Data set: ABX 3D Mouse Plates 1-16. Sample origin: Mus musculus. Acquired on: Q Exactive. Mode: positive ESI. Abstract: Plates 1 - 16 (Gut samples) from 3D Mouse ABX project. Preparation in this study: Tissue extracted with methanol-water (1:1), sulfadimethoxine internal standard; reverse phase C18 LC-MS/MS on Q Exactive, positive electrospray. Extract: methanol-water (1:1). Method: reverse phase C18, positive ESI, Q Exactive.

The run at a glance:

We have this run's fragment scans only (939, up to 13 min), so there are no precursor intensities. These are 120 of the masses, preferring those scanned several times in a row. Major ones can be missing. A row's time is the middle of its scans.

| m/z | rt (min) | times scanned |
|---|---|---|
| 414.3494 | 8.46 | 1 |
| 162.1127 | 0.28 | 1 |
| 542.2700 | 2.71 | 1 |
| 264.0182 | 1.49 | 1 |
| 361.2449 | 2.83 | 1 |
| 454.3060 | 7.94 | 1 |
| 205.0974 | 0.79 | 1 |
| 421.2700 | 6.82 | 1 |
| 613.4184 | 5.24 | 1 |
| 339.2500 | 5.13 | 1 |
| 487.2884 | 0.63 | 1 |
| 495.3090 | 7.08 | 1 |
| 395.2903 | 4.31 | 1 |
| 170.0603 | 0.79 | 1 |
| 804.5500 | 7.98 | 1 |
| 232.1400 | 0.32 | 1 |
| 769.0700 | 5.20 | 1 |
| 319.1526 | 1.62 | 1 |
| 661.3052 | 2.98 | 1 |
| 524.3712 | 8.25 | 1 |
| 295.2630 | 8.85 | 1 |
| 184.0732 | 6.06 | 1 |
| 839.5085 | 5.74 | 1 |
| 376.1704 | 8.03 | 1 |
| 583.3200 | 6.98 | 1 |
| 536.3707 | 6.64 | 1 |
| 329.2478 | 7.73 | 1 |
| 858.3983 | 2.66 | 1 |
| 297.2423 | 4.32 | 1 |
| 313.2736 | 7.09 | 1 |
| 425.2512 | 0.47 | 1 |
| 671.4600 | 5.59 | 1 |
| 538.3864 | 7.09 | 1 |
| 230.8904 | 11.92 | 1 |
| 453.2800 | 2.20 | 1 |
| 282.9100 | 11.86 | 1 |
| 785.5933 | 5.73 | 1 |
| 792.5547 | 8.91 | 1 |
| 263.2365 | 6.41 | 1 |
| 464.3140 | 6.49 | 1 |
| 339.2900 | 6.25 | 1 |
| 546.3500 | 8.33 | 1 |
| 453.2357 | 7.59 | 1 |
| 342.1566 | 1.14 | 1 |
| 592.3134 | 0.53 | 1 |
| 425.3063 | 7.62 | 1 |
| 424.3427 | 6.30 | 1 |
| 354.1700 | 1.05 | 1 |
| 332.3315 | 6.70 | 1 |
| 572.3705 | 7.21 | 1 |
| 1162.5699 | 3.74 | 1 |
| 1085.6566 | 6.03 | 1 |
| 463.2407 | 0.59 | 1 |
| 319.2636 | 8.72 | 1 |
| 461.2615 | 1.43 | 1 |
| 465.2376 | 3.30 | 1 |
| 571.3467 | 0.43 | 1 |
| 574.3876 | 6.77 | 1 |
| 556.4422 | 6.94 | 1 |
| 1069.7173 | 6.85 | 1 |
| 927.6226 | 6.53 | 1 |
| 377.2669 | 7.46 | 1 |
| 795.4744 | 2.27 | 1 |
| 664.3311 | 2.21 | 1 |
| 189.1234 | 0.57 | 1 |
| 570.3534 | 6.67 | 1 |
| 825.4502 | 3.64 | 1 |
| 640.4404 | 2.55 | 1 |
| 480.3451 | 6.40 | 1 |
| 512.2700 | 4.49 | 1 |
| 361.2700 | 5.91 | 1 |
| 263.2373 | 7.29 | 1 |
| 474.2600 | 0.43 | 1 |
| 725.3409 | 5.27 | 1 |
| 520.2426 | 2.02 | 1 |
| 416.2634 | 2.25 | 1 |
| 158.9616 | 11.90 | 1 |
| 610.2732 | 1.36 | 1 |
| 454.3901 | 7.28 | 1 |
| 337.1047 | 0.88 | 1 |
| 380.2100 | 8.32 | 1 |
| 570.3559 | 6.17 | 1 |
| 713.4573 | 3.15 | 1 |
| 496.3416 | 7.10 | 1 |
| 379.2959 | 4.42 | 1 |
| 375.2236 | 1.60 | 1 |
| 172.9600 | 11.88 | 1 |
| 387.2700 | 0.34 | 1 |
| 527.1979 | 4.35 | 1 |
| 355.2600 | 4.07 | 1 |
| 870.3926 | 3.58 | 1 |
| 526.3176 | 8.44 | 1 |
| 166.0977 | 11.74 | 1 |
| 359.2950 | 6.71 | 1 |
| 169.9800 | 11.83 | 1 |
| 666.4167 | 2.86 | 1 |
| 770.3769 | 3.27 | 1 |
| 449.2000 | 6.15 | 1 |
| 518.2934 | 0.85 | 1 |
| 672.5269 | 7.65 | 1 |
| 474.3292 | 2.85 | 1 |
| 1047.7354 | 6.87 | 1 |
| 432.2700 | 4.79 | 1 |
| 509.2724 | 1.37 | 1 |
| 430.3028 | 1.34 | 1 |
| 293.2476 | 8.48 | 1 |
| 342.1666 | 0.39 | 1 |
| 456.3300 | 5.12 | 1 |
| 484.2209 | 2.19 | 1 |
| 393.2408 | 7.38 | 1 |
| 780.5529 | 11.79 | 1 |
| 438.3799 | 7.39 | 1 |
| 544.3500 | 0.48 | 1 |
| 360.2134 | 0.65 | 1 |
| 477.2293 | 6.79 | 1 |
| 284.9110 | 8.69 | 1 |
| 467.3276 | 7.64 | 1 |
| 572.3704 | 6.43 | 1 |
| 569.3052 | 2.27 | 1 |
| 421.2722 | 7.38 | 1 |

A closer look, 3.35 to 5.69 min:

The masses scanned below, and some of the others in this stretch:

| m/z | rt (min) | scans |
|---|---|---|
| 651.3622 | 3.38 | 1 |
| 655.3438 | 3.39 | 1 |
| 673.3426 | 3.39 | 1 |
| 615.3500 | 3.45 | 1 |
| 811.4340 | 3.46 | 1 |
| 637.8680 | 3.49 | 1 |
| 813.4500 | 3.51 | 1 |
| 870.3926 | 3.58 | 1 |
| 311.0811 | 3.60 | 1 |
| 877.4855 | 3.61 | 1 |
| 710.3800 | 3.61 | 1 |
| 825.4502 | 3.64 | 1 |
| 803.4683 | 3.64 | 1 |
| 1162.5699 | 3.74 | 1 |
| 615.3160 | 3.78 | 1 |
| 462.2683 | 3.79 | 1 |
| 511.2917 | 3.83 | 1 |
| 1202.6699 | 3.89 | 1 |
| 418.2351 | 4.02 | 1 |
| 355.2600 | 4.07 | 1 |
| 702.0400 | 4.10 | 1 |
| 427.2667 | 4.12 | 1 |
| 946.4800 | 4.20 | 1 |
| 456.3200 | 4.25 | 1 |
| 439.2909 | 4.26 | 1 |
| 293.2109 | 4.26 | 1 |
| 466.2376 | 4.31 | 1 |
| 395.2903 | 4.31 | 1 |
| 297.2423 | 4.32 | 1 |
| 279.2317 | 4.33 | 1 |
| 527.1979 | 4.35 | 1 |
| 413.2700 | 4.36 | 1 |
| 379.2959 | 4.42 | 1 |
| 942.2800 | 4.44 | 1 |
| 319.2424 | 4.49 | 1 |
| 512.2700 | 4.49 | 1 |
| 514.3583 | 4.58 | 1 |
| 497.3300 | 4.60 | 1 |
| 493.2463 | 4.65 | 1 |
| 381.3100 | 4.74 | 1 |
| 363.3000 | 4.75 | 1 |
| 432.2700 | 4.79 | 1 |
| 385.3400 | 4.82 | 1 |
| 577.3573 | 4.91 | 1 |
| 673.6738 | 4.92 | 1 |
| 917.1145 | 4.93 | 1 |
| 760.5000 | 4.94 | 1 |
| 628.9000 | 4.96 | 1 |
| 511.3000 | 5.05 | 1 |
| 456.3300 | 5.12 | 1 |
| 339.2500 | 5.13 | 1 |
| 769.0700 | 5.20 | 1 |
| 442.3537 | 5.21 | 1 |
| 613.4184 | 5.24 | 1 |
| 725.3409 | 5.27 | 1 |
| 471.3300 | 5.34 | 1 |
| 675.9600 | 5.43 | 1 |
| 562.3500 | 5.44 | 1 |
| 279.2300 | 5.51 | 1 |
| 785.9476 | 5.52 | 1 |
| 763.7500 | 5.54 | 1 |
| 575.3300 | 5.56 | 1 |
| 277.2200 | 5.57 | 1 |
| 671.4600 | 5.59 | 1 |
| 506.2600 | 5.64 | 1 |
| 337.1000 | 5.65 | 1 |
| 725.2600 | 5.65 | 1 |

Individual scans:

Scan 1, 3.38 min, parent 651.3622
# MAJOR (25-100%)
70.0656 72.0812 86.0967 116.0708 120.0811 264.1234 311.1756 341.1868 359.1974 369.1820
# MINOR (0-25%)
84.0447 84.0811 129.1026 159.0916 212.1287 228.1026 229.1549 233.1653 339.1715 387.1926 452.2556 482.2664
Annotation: Tentative composition C32H51N4O10+.
Fragment ions:
  482.2664 = C29H38O6+•
  452.2556 = C28H36O5+•
  387.1926 = C21H27N2O5+
  369.1820 = C21H25N2O4+
  359.1974 = C20H27N2O4+
  341.1868 = C20H25N2O3+
  339.1715 = C20H23N2O3+
  311.1756 = C19H23N2O2+
  264.1234 = C14H18NO4+
  233.1653 = C14H21N2O+
  229.1549 = C11H21N2O3+
  228.1026 = C14H14NO2+
  212.1287 = C11H18NO3+
  159.0916 = C10H11N2+
  129.1026 = C6H13N2O+
  120.0811 = C8H10N+
  116.0708 = C5H10NO2+
  86.0967 = C5H12N+
  84.0811 = C5H10N+
  84.0447 = C4H6NO+
  72.0812 = C4H10N+
  70.0656 = C4H8N+

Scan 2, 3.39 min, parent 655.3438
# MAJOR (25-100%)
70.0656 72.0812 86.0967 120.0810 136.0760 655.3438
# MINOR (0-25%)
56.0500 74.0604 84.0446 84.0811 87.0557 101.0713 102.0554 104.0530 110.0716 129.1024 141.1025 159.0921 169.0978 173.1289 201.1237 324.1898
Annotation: Ion C31H48N6NaO8+, likely [M+Na]+ of C31H48N6O8; structure open. Another ion of the same compound would help confirm this.
Fragment ions:
  655.3438 = precursor
  201.1237 = C9H17N2O3+
  173.1289 = C8H17N2O2+
  169.0978 = C8H13N2O2+
  159.0921 = C10H11N2+
  141.1025 = C7H13N2O+
  136.0760 = C8H10NO+
  129.1024 = C6H13N2O+
  120.0810 = C8H10N+
  110.0716 = C5H8N3+
  102.0554 = C4H8NO2+
  101.0713 = C4H9N2O+
  87.0557 = C3H7N2O+
  86.0967 = C5H12N+
  84.0811 = C5H10N+
  84.0446 = C4H6NO+
  74.0604 = C3H8NO+
  72.0812 = C4H10N+
  70.0656 = C4H8N+
  56.0500 = C3H6N+

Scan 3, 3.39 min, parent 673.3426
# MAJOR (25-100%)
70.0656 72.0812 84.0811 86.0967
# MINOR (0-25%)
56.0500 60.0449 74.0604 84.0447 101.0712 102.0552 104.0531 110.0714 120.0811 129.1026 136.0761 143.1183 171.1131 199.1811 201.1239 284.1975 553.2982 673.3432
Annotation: Tentative composition C32H50N4NaO10+. This scan alone may not settle the call.
Fragment ions:
  673.3432 = precursor
  284.1975 = C14H26N3O3+
  201.1239 = C9H17N2O3+
  199.1811 = C11H23N2O+
  171.1131 = C8H15N2O2+
  143.1183 = C7H15N2O+
  136.0761 = C8H10NO+
  129.1026 = C6H13N2O+
  120.0811 = C8H10N+
  110.0714 = C5H8N3+
  102.0552 = C4H8NO2+
  101.0712 = C4H9N2O+
  86.0967 = C5H12N+
  84.0811 = C5H10N+
  84.0447 = C4H6NO+
  74.0604 = C3H8NO+
  72.0812 = C4H10N+
  70.0656 = C4H8N+
  60.0449 = C2H6NO+
  56.0500 = C3H6N+

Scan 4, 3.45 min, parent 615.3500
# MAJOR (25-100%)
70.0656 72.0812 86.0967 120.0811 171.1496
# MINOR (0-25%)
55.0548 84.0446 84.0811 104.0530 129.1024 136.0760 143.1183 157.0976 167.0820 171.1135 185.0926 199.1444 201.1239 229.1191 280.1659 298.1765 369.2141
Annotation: Tentative composition C31H47N6O7+.
Fragment ions:
  369.2141 = C17H29N4O5+
  298.1765 = C14H24N3O4+
  280.1659 = C14H22N3O3+
  229.1191 = C10H17N2O4+
  201.1239 = C9H17N2O3+
  199.1444 = C10H19N2O2+
  185.0926 = C8H13N2O3+
  171.1496 = C9H19N2O+
  171.1135 = C8H15N2O2+
  167.0820 = C8H11N2O2+
  157.0976 = C7H13N2O2+
  143.1183 = C7H15N2O+
  136.0760 = C8H10NO+
  129.1024 = C6H13N2O+
  120.0811 = C8H10N+
  86.0967 = C5H12N+
  84.0811 = C5H10N+
  84.0446 = C4H6NO+
  72.0812 = C4H10N+
  70.0656 = C4H8N+
  55.0548 = C4H7+

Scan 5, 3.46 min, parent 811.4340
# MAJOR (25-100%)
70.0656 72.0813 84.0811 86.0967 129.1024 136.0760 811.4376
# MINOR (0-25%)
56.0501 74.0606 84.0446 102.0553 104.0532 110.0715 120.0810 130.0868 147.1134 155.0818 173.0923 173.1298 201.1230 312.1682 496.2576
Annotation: Ion C38H60N8NaO10+, likely [M+Na]+ of C38H60N8O10; structure open. Likely class: Polypeptides. Another ion of the same compound would help confirm this.
Fragment ions:
  811.4376 = precursor
  201.1230 = C9H17N2O3+
  173.0923 = C7H13N2O3+
  155.0818 = C7H11N2O2+
  147.1134 = C6H15N2O2+
  136.0760 = C8H10NO+
  130.0868 = C6H12NO2+
  129.1024 = C6H13N2O+
  120.0810 = C8H10N+
  110.0715 = C5H8N3+
  102.0553 = C4H8NO2+
  86.0967 = C5H12N+
  84.0811 = C5H10N+
  84.0446 = C4H6NO+
  74.0606 = C3H8NO+
  72.0813 = C4H10N+
  70.0656 = C4H8N+
  56.0501 = C3H6N+

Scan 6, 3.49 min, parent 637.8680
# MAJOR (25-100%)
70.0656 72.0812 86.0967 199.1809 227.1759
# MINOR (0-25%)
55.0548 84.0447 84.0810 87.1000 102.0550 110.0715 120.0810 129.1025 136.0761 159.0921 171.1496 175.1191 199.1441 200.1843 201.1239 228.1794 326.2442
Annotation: Fragments with one fitting formula: 171.1496 C9H19N2O+, 136.0761 C8H10NO+, 129.1025 C6H13N2O+, 120.0810 C8H10N+, 86.0967 C5H12N+, 84.0810 C5H10N+, 84.0447 C4H6NO+, 72.0812 C4H10N+, 70.0656 C4H8N+.

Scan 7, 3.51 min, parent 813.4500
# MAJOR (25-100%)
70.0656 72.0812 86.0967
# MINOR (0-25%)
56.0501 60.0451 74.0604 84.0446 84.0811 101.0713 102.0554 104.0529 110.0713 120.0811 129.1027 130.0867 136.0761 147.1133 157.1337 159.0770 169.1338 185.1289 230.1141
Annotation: Fragments with one fitting formula: 169.1338 C9H17N2O+, 159.0770 C6H11N2O3+, 157.1337 C8H17N2O+, 147.1133 C6H15N2O2+, 136.0761 C8H10NO+, 130.0867 C6H12NO2+, 129.1027 C6H13N2O+, 120.0811 C8H10N+, 110.0713 C5H8N3+, 102.0554 C4H8NO2+, 101.0713 C4H9N2O+, 86.0967 C5H12N+, 84.0811 C5H10N+, 84.0446 C4H6NO+, 74.0604 C3H8NO+, 72.0812 C4H10N+, 70.0656 C4H8N+, 60.0451 C2H6NO+, 56.0501 C3H6N+.

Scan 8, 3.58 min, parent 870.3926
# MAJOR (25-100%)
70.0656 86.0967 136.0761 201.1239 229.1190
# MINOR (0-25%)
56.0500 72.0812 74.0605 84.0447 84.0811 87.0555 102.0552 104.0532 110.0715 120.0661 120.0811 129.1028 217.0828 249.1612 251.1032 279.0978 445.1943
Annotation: Tentative composition C38H60N7O14S+.
Fragment ions:
  279.0978 = C13H15N2O5+
  251.1032 = C12H15N2O4+
  249.1612 = C14H21N2O2+
  229.1190 = C10H17N2O4+
  201.1239 = C9H17N2O3+
  136.0761 = C8H10NO+
  129.1028 = C6H13N2O+
  120.0811 = C8H10N+
  120.0661 = C4H10NO3+
  110.0715 = C5H8N3+
  104.0532 = C4H10NS+
  102.0552 = C4H8NO2+
  87.0555 = C3H7N2O+
  86.0967 = C5H12N+
  84.0811 = C5H10N+
  84.0447 = C4H6NO+
  74.0605 = C3H8NO+
  72.0812 = C4H10N+
  70.0656 = C4H8N+
  56.0500 = C3H6N+

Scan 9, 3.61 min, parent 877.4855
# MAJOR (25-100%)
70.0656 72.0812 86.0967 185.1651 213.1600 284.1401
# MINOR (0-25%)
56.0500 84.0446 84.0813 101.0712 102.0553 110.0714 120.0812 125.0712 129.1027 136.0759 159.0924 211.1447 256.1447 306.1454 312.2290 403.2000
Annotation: Tentatively Spinorphin, CC(C)CC(N)C(=O)NC(C(=O)NC(C(=O)NC(Cc1ccc(O)cc1)C(=O)N1CCCC1C(=O)NC(Cc1c[nH]c2ccccc12)C(=O)NC(C(=O)O)C(C)O)C(C)C)C(C)C or a related isomer (C45H64N8O10, [M+H]+). Likely class: Polypeptides.
Fragment ions:
  312.2290 = C16H30N3O3+
  306.1454 = C15H20N3O4+
  284.1401 = C16H18N3O2+
  256.1447 = C15H18N3O+
  213.1600 = C11H21N2O2+
  211.1447 = C11H19N2O2+
  185.1651 = C10H21N2O+
  159.0924 = C10H11N2+
  136.0759 = C8H10NO+
  129.1027 = C6H13N2O+
  125.0712 = C6H9N2O+
  120.0812 = C8H10N+
  110.0714 = C5H8N3+
  102.0553 = C4H8NO2+
  101.0712 = C4H9N2O+
  86.0967 = C5H12N+
  84.0813 = C5H10N+
  84.0446 = C4H6NO+
  72.0812 = C4H10N+
  70.0656 = C4H8N+
  56.0500 = C3H6N+

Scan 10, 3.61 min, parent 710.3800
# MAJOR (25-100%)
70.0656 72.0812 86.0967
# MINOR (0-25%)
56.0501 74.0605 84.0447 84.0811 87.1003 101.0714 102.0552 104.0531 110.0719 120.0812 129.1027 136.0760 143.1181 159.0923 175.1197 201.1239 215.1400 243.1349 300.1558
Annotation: Ranked ion formulas (unconfirmed): C42H52N3O7+ 0.08. Fragments with one fitting formula: 136.0760 C8H10NO+, 129.1027 C6H13N2O+, 120.0812 C8H10N+, 102.0552 C4H8NO2+, 101.0714 C4H9N2O+, 86.0967 C5H12N+, 84.0811 C5H10N+, 84.0447 C4H6NO+, 74.0605 C3H8NO+, 72.0812 C4H10N+, 70.0656 C4H8N+, 56.0501 C3H6N+.

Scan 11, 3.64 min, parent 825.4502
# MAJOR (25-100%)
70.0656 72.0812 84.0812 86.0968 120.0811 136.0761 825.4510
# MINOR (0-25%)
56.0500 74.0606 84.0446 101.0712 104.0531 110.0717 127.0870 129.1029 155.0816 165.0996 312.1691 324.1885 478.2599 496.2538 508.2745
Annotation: Tentative composition C41H61N8O10+. This scan alone may not settle the call.
Fragment ions:
  825.4510 = precursor
  508.2745 = C19H38N7O9+
  478.2599 = C29H36NO5+
  324.1885 = C11H26N5O6+
  155.0816 = C7H11N2O2+
  136.0761 = C8H10NO+
  129.1029 = C6H13N2O+
  127.0870 = C6H11N2O+
  120.0811 = C8H10N+
  110.0717 = C5H8N3+
  101.0712 = C4H9N2O+
  86.0968 = C5H12N+
  84.0812 = C5H10N+
  84.0446 = C4H6NO+
  74.0606 = C3H8NO+
  72.0812 = C4H10N+
  70.0656 = C4H8N+
  56.0500 = C3H6N+

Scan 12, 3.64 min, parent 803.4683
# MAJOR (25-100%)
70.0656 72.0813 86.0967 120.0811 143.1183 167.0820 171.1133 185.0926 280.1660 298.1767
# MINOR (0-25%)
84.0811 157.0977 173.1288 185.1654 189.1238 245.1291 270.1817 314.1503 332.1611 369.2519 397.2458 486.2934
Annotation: Tentative composition C39H63N8O10+.
Fragment ions:
  486.2934 = C22H40N5O7+
  332.1611 = C17H22N3O4+
  314.1503 = C17H20N3O3+
  298.1767 = C14H24N3O4+
  280.1660 = C14H22N3O3+
  270.1817 = C13H24N3O3+
  245.1291 = C14H17N2O2+
  189.1238 = C8H17N2O3+
  185.1654 = C10H21N2O+
  185.0926 = C8H13N2O3+
  173.1288 = C8H17N2O2+
  171.1133 = C8H15N2O2+
  167.0820 = C8H11N2O2+
  157.0977 = C7H13N2O2+
  143.1183 = C7H15N2O+
  120.0811 = C8H10N+
  86.0967 = C5H12N+
  84.0811 = C5H10N+
  72.0813 = C4H10N+
  70.0656 = C4H8N+

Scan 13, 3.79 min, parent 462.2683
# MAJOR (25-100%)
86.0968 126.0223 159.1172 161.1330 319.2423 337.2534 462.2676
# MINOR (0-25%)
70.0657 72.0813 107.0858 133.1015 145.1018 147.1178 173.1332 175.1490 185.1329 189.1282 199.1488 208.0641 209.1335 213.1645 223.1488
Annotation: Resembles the [M+H-2H2O]+ spectrum of taurohyocholic acid (CC(CCC(=O)NCCS(=O)(=O)O)C1CCC2C3C(O)C(O)C4CC(O)CCC4(C)C3CCC12C, m/z 480.2778); the precursor differs by -H2O. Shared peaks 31, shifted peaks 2. That gives C26H40NO4S+. The scaffold is a hypothesis.
Fragment ions:
  462.2676 = precursor
  337.2534 = C24H33O+
  319.2423 = C24H31+
  223.1488 = C17H19+
  213.1645 = C16H21+
  209.1335 = C16H17+
  208.0641 = C7H14NO4S+
  199.1488 = C15H19+
  189.1282 = C13H17O+
  185.1329 = C14H17+
  175.1490 = C13H19+
  173.1332 = C13H17+
  161.1330 = C12H17+
  159.1172 = C12H15+
  147.1178 = C11H15+
  145.1018 = C11H13+
  133.1015 = C10H13+
  126.0223 = C2H8NO3S+
  107.0858 = C8H11+

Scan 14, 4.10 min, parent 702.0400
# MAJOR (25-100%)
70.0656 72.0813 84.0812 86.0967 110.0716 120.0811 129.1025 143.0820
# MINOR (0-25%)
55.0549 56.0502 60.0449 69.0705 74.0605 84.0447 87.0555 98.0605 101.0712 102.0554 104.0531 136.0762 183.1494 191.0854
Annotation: Fragments with one fitting formula: 143.0820 C6H11N2O2+, 136.0762 C8H10NO+, 129.1025 C6H13N2O+, 120.0811 C8H10N+, 110.0716 C5H8N3+, 102.0554 C4H8NO2+, 101.0712 C4H9N2O+, 87.0555 C3H7N2O+, 86.0967 C5H12N+, 84.0812 C5H10N+, 84.0447 C4H6NO+, 72.0813 C4H10N+, 70.0656 C4H8N+, 69.0705 C5H9+, 60.0449 C2H6NO+, 56.0502 C3H6N+.

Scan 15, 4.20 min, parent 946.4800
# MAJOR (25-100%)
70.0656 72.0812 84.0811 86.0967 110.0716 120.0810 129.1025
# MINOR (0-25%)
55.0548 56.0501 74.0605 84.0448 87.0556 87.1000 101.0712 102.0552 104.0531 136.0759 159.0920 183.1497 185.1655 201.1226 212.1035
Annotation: Fragments with one fitting formula: 159.0920 C10H11N2+, 136.0759 C8H10NO+, 129.1025 C6H13N2O+, 120.0810 C8H10N+, 110.0716 C5H8N3+, 102.0552 C4H8NO2+, 101.0712 C4H9N2O+, 87.0556 C3H7N2O+, 86.0967 C5H12N+, 84.0811 C5H10N+, 84.0448 C4H6NO+, 72.0812 C4H10N+, 70.0656 C4H8N+.

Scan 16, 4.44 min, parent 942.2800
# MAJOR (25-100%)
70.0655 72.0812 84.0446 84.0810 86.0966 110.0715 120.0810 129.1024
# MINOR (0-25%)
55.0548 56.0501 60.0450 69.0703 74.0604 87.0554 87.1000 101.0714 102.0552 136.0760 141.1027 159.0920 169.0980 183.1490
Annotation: Fragments with one fitting formula: 169.0980 C8H13N2O2+, 159.0920 C10H11N2+, 141.1027 C7H13N2O+, 136.0760 C8H10NO+, 129.1024 C6H13N2O+, 120.0810 C8H10N+, 110.0715 C5H8N3+, 102.0552 C4H8NO2+, 101.0714 C4H9N2O+, 87.0554 C3H7N2O+, 86.0966 C5H12N+, 84.0810 C5H10N+, 84.0446 C4H6NO+, 74.0604 C3H8NO+, 72.0812 C4H10N+, 70.0655 C4H8N+, 69.0703 C5H9+, 60.0450 C2H6NO+, 56.0501 C3H6N+, 55.0548 C4H7+.

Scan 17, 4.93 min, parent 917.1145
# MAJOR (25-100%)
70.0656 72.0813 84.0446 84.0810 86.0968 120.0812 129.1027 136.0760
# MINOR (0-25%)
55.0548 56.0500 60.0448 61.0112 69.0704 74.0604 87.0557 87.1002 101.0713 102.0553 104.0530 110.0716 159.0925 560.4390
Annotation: Fragments with one fitting formula: 159.0925 C10H11N2+, 136.0760 C8H10NO+, 129.1027 C6H13N2O+, 120.0812 C8H10N+, 110.0716 C5H8N3+, 102.0553 C4H8NO2+, 101.0713 C4H9N2O+, 87.0557 C3H7N2O+, 86.0968 C5H12N+, 84.0810 C5H10N+, 84.0446 C4H6NO+, 74.0604 C3H8NO+, 72.0813 C4H10N+, 70.0656 C4H8N+, 56.0500 C3H6N+, 55.0548 C4H7+.

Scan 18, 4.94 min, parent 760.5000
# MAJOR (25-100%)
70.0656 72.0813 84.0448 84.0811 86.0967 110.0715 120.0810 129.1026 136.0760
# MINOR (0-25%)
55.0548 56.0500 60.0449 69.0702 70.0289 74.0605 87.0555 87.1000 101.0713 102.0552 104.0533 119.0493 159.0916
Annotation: Fragments with one fitting formula: 136.0760 C8H10NO+, 129.1026 C6H13N2O+, 120.0810 C8H10N+, 110.0715 C5H8N3+, 102.0552 C4H8NO2+, 101.0713 C4H9N2O+, 87.0555 C3H7N2O+, 86.0967 C5H12N+, 84.0811 C5H10N+, 84.0448 C4H6NO+, 74.0605 C3H8NO+, 72.0813 C4H10N+, 70.0656 C4H8N+, 69.0702 C5H9+, 60.0449 C2H6NO+, 56.0500 C3H6N+, 55.0548 C4H7+.

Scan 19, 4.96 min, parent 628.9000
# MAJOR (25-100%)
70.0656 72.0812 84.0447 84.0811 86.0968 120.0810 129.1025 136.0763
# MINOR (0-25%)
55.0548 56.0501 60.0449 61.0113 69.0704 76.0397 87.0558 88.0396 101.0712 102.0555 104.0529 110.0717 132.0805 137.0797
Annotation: Fragments with one fitting formula: 136.0763 C8H10NO+, 129.1025 C6H13N2O+, 120.0810 C8H10N+, 110.0717 C5H8N3+, 102.0555 C4H8NO2+, 101.0712 C4H9N2O+, 87.0558 C3H7N2O+, 86.0968 C5H12N+, 84.0811 C5H10N+, 84.0447 C4H6NO+, 76.0397 C2H6NO2+, 72.0812 C4H10N+, 70.0656 C4H8N+, 69.0704 C5H9+, 60.0449 C2H6NO+, 56.0501 C3H6N+, 55.0548 C4H7+.

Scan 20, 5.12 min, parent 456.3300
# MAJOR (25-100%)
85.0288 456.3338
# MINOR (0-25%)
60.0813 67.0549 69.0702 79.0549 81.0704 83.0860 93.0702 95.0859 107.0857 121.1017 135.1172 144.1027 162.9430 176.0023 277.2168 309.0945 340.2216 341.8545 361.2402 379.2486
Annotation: Ion C25H46NO6+, likely [M+H]+ of C25H45NO6; structure open. Likely class: Fatty Acyls.
Fragment ions:
  456.3338 = precursor
  379.2486 = C22H35O5+
  277.2168 = C18H29O2+
  144.1027 = C7H14NO2+
  135.1172 = C10H15+
  121.1017 = C9H13+
  107.0857 = C8H11+
  95.0859 = C7H11+
  93.0702 = C7H9+
  85.0288 = C4H5O2+
  83.0860 = C6H11+
  81.0704 = C6H9+
  79.0549 = C6H7+
  69.0702 = C5H9+
  67.0549 = C5H7+
  60.0813 = C3H10N+

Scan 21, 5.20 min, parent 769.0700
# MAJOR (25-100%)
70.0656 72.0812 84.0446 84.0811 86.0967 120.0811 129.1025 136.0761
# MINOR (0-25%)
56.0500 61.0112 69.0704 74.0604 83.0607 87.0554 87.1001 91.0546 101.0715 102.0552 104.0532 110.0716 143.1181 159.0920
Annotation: Fragments with one fitting formula: 136.0761 C8H10NO+, 129.1025 C6H13N2O+, 120.0811 C8H10N+, 110.0716 C5H8N3+, 102.0552 C4H8NO2+, 101.0715 C4H9N2O+, 86.0967 C5H12N+, 84.0811 C5H10N+, 84.0446 C4H6NO+, 74.0604 C3H8NO+, 72.0812 C4H10N+, 70.0656 C4H8N+, 69.0704 C5H9+, 56.0500 C3H6N+.

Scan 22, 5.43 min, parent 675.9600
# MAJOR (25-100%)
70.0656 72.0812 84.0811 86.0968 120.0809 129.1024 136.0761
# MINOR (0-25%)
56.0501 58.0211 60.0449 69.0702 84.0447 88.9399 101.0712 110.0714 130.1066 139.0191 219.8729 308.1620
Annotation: Fragments with one fitting formula: 136.0761 C8H10NO+, 129.1024 C6H13N2O+, 120.0809 C8H10N+, 110.0714 C5H8N3+, 101.0712 C4H9N2O+, 86.0968 C5H12N+, 84.0811 C5H10N+, 84.0447 C4H6NO+, 72.0812 C4H10N+, 70.0656 C4H8N+, 69.0702 C5H9+, 60.0449 C2H6NO+, 56.0501 C3H6N+.

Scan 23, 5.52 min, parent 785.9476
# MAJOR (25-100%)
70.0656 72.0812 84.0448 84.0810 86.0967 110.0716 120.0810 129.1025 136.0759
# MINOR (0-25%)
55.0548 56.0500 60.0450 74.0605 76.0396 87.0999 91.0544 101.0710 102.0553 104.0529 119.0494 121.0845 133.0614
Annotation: Fragments with one fitting formula: 136.0759 C8H10NO+, 129.1025 C6H13N2O+, 120.0810 C8H10N+, 110.0716 C5H8N3+, 102.0553 C4H8NO2+, 86.0967 C5H12N+, 84.0810 C5H10N+, 84.0448 C4H6NO+, 76.0396 C2H6NO2+, 74.0605 C3H8NO+, 72.0812 C4H10N+, 70.0656 C4H8N+, 56.0500 C3H6N+, 55.0548 C4H7+.

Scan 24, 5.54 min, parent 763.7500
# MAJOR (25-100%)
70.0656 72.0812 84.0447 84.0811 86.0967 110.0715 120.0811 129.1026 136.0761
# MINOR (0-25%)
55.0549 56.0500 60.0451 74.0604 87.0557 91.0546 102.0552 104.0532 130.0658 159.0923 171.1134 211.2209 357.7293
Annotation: Fragments with one fitting formula: 136.0761 C8H10NO+, 129.1026 C6H13N2O+, 120.0811 C8H10N+, 110.0715 C5H8N3+, 102.0552 C4H8NO2+, 91.0546 C7H7+, 87.0557 C3H7N2O+, 86.0967 C5H12N+, 84.0811 C5H10N+, 84.0447 C4H6NO+, 74.0604 C3H8NO+, 72.0812 C4H10N+, 70.0656 C4H8N+, 60.0451 C2H6NO+, 56.0500 C3H6N+, 55.0549 C4H7+.

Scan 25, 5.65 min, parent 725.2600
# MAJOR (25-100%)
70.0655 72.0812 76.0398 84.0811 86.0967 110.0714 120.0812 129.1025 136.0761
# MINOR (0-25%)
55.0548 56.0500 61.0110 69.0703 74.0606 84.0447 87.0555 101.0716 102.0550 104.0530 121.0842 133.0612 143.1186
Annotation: Fragments with one fitting formula: 143.1186 C7H15N2O+, 136.0761 C8H10NO+, 129.1025 C6H13N2O+, 120.0812 C8H10N+, 110.0714 C5H8N3+, 101.0716 C4H9N2O+, 86.0967 C5H12N+, 84.0811 C5H10N+, 84.0447 C4H6NO+, 76.0398 C2H6NO2+, 74.0606 C3H8NO+, 72.0812 C4H10N+, 70.0655 C4H8N+, 69.0703 C5H9+, 56.0500 C3H6N+, 55.0548 C4H7+.

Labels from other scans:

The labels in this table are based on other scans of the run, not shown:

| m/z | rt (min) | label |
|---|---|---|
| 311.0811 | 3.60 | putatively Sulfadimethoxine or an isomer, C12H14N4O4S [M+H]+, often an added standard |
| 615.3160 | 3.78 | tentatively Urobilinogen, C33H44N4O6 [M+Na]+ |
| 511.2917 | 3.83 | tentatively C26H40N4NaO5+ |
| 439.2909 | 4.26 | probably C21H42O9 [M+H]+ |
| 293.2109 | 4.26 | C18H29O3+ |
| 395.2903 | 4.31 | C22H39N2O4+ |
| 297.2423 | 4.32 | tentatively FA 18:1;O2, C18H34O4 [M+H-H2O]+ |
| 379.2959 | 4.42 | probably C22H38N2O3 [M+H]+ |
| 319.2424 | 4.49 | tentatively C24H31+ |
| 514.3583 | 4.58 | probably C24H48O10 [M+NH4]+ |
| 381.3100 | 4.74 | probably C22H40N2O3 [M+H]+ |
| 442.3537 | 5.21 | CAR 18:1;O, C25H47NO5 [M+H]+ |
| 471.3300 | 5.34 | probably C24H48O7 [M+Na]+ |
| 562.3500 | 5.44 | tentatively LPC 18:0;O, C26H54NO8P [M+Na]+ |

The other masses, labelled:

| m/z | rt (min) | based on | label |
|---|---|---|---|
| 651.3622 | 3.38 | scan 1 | tentatively C32H51N4O10+ |
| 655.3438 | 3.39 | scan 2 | probably C31H48N6O8 [M+Na]+ |
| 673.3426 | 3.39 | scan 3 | tentatively C32H50N4NaO10+ |
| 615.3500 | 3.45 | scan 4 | tentatively C31H47N6O7+ |
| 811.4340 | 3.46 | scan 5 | probably C38H60N8O10 [M+Na]+ |
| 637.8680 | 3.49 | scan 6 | not assigned |
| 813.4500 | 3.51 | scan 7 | not assigned |
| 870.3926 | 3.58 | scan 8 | tentatively C38H60N7O14S+ |
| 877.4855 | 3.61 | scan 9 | tentatively Spinorphin or an isomer, C45H64N8O10 [M+H]+ |
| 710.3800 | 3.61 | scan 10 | not assigned |
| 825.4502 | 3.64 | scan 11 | tentatively C41H61N8O10+ |
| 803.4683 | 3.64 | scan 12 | tentatively C39H63N8O10+ |
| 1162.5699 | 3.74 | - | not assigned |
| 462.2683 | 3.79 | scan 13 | C26H40NO4S+ |
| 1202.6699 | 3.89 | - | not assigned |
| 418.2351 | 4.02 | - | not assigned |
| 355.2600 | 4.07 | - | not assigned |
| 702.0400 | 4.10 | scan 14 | not assigned |
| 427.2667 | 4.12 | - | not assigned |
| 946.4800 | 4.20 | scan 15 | not assigned |
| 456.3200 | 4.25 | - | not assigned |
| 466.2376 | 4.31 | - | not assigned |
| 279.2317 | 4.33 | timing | probably [M+H-2H2O]+ of the molecule that gives 297.2423 (tentatively FA 18:1;O2) |
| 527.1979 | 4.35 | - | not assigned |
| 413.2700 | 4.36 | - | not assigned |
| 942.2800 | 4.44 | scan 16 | not assigned |
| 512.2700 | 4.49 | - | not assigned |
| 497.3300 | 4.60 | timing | probably [M+H]+ of the molecule that gives 514.3583 (C24H48O10) |
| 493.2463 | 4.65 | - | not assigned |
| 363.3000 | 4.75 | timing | probably [M+H-H2O]+ of the molecule that gives 381.3100 (C22H40N2O3) |
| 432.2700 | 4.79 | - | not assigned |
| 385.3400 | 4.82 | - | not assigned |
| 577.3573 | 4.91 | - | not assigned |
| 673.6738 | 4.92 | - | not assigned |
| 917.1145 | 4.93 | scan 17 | not assigned |
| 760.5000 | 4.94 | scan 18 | not assigned |
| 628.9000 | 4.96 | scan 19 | not assigned |
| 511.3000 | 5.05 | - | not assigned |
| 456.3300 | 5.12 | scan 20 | probably C25H45NO6 [M+H]+ |
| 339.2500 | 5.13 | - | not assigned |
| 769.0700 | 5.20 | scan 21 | not assigned |
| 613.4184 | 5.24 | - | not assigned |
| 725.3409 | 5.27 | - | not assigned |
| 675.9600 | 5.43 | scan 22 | not assigned |
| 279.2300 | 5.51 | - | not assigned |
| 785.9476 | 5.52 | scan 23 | not assigned |
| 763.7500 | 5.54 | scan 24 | not assigned |
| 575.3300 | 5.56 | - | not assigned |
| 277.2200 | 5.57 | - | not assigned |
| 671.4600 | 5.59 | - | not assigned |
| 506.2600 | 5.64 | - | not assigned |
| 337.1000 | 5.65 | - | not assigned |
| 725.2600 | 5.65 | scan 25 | not assigned |

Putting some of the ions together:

- At 4.32 min, 2 masses probably come from one molecule, tentatively FA 18:1;O2 (C18H34O4): 297.2423 [M+H-H2O]+ and 279.2317 [M+H-2H2O]+.
- At 4.58 min, 2 masses probably come from one molecule, C24H48O10: 514.3583 [M+NH4]+ and 497.3300 [M+H]+.
- At 4.74 min, 2 masses probably come from one molecule, C22H40N2O3: 381.3100 [M+H]+ and 363.3000 [M+H-H2O]+.